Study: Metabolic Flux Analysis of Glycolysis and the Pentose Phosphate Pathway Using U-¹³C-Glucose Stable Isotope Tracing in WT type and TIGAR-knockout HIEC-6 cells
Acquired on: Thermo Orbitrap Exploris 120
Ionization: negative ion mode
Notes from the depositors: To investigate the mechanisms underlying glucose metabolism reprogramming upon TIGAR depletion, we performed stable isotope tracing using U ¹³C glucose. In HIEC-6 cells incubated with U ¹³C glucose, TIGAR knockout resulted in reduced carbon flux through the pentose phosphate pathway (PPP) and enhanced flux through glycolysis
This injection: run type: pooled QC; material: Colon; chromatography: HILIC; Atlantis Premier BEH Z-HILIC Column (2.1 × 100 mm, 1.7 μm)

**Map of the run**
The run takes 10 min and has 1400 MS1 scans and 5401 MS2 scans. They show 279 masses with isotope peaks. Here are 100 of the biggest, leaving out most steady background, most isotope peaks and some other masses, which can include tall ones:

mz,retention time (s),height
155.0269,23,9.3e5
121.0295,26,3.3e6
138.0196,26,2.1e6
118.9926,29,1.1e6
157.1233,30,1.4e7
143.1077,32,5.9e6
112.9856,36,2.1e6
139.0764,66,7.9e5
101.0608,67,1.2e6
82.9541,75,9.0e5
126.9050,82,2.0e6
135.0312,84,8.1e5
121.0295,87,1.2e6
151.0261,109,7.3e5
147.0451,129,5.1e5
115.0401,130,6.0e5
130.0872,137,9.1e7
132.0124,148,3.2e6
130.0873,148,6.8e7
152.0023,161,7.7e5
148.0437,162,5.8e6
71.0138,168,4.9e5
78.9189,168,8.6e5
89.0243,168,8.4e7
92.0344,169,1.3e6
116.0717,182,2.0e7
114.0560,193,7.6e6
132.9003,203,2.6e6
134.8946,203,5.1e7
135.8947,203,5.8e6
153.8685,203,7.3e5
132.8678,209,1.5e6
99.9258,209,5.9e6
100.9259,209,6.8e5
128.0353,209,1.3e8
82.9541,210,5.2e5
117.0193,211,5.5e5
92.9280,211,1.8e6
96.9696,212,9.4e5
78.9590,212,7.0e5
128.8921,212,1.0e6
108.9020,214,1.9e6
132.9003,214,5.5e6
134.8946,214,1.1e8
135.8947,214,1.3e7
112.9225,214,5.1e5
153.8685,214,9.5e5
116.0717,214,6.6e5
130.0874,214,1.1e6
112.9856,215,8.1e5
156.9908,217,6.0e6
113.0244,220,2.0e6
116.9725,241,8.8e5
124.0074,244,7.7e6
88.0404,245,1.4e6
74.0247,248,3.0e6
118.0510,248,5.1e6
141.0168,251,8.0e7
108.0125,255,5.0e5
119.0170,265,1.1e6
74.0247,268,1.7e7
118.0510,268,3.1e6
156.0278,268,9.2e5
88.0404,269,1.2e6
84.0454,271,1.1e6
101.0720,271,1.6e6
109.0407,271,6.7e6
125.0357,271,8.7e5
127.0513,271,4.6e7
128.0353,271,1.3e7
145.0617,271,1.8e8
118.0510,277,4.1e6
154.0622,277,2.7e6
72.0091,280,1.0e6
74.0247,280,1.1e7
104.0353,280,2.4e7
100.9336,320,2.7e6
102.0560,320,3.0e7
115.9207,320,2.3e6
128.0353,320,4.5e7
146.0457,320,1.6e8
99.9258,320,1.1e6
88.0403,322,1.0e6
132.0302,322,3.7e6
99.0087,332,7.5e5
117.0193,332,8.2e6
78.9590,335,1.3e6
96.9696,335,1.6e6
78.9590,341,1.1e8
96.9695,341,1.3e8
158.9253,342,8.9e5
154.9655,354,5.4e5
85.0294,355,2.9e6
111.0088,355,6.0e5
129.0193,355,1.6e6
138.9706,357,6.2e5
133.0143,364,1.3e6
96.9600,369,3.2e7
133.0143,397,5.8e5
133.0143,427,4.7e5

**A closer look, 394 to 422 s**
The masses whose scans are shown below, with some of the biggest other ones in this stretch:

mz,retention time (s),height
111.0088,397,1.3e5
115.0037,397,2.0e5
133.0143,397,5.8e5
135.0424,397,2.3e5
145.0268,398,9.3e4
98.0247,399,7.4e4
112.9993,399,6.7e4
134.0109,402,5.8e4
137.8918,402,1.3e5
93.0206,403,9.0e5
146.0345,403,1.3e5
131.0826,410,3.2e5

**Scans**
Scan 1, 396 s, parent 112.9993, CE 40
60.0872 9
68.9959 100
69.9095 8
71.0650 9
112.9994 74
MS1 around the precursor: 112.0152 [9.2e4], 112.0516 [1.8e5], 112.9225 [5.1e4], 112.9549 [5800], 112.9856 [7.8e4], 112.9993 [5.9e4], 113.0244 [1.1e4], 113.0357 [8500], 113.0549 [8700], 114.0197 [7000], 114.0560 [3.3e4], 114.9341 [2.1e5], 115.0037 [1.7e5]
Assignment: Tentative composition C3HN2O3-. The spectrum may be mixed.

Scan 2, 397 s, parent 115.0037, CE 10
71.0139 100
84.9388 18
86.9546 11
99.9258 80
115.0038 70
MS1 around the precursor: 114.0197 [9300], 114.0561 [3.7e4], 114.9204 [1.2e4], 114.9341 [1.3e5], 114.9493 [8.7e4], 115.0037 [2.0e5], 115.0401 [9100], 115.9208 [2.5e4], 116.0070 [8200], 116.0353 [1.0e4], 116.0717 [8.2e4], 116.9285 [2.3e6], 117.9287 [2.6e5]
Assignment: C4H3O4-; most likely C4H4O4 as [M-H]-. No structure assigned. The spectrum may be mixed.

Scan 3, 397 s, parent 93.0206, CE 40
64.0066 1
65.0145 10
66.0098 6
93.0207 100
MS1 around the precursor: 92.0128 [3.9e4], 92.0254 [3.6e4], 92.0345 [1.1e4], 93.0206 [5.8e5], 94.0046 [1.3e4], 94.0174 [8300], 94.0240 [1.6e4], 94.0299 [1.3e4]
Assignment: C3HN4-; most likely C3H2N4 as [M-H]-. No structure assigned.

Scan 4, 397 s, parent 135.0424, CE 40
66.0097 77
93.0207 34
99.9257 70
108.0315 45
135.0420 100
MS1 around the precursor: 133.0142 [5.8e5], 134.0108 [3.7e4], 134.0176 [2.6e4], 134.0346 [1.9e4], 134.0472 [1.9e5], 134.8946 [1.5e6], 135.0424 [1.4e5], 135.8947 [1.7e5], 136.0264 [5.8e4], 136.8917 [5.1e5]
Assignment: C4H3N6-; most likely C4H4N6 as [M-H]-. No structure assigned.
Possible structures for C4H4N6 [M-H]- (probability):
[1,2,4]triazolo[1,5-a][1,3,5]triazin-7-amine, Nc1ncnc2ncnn12: 0.05
4,6-diamino-1,3,5-triazine-2-carbonitrile, N#Cc1nc(N)nc(N)n1: 0.05
N=c1nc2nc[nH]nc-2[nH]1 (in silico): 0.03
not listed: 0.87

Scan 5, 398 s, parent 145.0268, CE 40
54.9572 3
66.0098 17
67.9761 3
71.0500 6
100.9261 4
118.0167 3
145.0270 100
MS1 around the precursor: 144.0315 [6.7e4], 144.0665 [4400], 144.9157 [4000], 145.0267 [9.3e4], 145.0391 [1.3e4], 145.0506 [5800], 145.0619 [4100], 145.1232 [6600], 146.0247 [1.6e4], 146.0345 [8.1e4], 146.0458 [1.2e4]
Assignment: Losses from the precursor: HCN to 118.0167.

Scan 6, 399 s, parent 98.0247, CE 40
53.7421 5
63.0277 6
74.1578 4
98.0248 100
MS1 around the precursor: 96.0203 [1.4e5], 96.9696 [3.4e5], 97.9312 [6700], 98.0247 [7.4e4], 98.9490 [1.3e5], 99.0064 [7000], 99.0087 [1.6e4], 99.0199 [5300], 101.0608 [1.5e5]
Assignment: Tentative composition C4H4NO2-. Another ion of the same compound would help confirm this.

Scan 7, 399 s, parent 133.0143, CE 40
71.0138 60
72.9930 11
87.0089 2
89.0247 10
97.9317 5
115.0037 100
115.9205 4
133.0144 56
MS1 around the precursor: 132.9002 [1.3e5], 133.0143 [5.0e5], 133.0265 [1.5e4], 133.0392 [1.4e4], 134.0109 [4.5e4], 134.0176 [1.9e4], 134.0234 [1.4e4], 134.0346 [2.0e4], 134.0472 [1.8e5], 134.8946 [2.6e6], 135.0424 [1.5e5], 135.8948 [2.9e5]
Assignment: Assigned ions: 115.0037 C4H3O4-, 89.0247 C3H5O3-, 87.0089 C3H3O3-, 72.9930 C2HO3-, 71.0138 C3H3O2-. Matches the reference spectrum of Malic acid. Formula C4H6O5, ion [M-H]-, structure O=C(O)CC(O)C(=O)O. Compound class: Organic acids and derivatives > Hydroxy acids and derivatives.

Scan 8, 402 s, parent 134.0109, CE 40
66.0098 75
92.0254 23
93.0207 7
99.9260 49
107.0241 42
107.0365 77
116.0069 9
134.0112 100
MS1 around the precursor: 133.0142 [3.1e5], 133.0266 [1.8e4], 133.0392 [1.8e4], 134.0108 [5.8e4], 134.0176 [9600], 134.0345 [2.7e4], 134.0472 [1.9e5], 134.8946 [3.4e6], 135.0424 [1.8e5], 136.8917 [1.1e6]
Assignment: No annotation. The spectrum may be mixed.

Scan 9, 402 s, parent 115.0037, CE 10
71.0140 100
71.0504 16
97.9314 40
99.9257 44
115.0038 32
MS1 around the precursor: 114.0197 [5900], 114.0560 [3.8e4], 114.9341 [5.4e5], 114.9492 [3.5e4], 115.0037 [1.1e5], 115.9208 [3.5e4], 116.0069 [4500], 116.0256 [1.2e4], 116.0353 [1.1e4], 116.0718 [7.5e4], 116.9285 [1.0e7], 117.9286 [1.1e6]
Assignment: C4H3O4-; most likely C4H4O4 as [M-H]-. No structure assigned. The spectrum may be mixed.

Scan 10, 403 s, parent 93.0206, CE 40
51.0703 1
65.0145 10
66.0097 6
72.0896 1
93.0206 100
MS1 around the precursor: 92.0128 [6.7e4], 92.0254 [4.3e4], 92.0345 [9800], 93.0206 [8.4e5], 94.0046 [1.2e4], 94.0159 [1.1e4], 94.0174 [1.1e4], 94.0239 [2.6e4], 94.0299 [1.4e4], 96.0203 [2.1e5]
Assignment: C3HN4-; most likely C3H2N4 as [M-H]-. No structure assigned.

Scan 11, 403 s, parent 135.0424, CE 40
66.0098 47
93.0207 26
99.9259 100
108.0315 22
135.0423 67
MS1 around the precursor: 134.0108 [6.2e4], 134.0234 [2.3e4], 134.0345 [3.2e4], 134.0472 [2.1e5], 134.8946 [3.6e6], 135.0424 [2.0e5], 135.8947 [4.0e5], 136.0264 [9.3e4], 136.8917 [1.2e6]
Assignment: C4H3N6-; most likely C4H4N6 as [M-H]-. No structure assigned. The spectrum may be mixed.

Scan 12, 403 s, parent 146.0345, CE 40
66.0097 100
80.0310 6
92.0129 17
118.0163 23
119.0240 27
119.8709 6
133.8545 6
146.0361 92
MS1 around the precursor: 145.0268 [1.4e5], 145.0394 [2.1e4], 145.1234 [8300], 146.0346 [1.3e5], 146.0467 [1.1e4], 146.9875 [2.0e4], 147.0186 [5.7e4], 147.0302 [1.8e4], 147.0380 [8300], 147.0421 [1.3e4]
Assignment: Tentative composition C7H4N3O-.

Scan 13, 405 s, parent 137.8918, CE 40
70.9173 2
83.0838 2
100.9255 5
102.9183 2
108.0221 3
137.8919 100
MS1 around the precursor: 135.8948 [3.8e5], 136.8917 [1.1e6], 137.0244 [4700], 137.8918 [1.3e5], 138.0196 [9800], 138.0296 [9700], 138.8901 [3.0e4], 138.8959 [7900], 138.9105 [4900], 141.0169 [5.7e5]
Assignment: Reads as inorganic or metal-containing ion.

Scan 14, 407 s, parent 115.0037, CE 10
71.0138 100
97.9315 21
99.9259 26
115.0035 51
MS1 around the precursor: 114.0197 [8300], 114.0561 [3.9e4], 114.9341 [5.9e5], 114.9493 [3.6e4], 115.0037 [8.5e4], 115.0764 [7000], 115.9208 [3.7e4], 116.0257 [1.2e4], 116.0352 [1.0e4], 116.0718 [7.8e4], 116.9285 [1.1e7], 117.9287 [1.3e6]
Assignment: C4H3O4-; most likely C4H4O4 as [M-H]-. No structure assigned.
Possible structures for C4H4O4 [M-H]- (probability):
Fumaric acid, O=C(O)C=CC(=O)O: 0.37
3-hydroxy-4-oxobut-2-enoic acid, O=CC(O)=CC(=O)O: 0.07
not listed: 0.56

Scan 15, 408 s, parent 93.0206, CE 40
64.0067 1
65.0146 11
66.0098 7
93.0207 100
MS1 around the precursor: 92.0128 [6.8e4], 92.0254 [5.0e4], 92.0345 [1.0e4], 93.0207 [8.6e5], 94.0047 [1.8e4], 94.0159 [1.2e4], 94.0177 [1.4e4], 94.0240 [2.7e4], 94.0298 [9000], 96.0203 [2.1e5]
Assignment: C3HN4-; most likely C3H2N4 as [M-H]-. No structure assigned.

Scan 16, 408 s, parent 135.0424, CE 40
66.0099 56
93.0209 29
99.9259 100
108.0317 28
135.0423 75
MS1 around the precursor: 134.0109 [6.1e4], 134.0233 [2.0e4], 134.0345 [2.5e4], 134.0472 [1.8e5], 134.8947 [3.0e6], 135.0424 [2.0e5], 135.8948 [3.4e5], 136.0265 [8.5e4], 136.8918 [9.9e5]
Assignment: C4H3N6-; most likely C4H4N6 as [M-H]-. No structure assigned. The spectrum may be mixed.
Possible structures for C4H4N6 [M-H]- (probability):
[1,2,4]triazolo[1,5-a][1,3,5]triazin-7-amine, Nc1ncnc2ncnn12: 0.05
4,6-diamino-1,3,5-triazine-2-carbonitrile, N#Cc1nc(N)nc(N)n1: 0.05
N=c1nc2nc[nH]nc-2[nH]1 (in silico): 0.03
not listed: 0.87

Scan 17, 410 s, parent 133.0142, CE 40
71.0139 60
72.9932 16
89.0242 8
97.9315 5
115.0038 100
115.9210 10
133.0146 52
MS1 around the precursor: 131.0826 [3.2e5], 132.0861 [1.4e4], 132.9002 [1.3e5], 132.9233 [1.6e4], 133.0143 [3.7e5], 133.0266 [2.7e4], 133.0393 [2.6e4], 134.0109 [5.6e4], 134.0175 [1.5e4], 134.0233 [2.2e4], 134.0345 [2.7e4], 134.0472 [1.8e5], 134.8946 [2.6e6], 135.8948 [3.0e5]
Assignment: Assigned product ions: 115.0038 C4H3O4-, 89.0242 C3H5O3-, 72.9932 C2HO3-, 71.0139 C3H3O2-. Composition C4H5O5-; not identified further. Class: Hydroxy acids and derivatives.

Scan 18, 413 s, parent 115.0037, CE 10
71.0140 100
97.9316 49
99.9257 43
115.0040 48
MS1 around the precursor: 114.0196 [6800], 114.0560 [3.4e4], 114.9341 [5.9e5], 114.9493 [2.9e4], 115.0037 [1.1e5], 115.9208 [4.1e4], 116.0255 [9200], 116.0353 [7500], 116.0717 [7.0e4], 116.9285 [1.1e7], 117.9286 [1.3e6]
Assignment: C4H3O4-; most likely C4H4O4 as [M-H]-. No structure assigned.
Possible structures for C4H4O4 [M-H]- (probability):
Fumaric acid, O=C(O)C=CC(=O)O: 0.29
2-formyl-3-hydroxyprop-2-enoic acid, O=CC(=CO)C(=O)O: 0.06
3-hydroxy-4-oxobut-2-enoic acid, O=CC(O)=CC(=O)O: 0.04
2-methylidenepropanedioic acid, C=C(C(=O)O)C(=O)O: 0.03
not listed: 0.58

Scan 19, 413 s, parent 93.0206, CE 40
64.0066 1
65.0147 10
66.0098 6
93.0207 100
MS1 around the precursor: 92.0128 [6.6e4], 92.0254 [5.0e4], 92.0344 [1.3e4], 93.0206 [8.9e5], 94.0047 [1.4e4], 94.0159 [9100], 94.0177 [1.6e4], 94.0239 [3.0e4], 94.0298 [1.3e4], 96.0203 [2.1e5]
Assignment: C3HN4-; most likely C3H2N4 as [M-H]-. No structure assigned.

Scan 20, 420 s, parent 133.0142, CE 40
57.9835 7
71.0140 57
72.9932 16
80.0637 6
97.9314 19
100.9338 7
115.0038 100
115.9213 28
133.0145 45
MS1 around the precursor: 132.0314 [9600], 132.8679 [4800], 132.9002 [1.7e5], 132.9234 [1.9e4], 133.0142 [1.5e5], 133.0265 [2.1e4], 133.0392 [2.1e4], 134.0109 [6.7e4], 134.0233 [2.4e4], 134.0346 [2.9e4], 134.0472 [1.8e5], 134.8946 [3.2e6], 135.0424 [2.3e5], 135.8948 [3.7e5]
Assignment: Fragment formulas: 115.0038 C4H3O4-, 72.9932 C2HO3-, 71.0140 C3H3O2-. Composition C4H5O5-; not identified further.

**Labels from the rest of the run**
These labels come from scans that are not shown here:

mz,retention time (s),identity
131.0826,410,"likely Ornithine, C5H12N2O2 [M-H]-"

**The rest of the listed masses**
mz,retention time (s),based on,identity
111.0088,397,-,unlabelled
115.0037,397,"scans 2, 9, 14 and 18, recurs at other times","probably C4H4O4 [M-H]- (the spectrum may be mixed) (perhaps background, or a peak's tail)"
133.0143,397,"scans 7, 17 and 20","putatively Malic acid, C4H6O5 [M-H]-"
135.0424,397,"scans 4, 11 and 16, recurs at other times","probably C4H4N6 [M-H]- (perhaps background, or a peak's tail)"
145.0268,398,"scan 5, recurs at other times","unlabelled (perhaps background, or a peak's tail)"
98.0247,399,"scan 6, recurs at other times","tentatively C4H4NO2- (perhaps background, or a peak's tail)"
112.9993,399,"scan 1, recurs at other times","tentatively C3HN2O3- (the spectrum may be mixed) (perhaps background, or a peak's tail)"
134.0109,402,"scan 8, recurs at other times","unlabelled (perhaps background, or a peak's tail)"
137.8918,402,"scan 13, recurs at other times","probably an inorganic or metal-containing ion (perhaps background, or a peak's tail)"
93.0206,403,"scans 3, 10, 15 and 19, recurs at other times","probably C3H2N4 [M-H]- (perhaps background, or a peak's tail)"
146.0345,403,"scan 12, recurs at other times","tentatively C7H4N3O- (perhaps background, or a peak's tail)"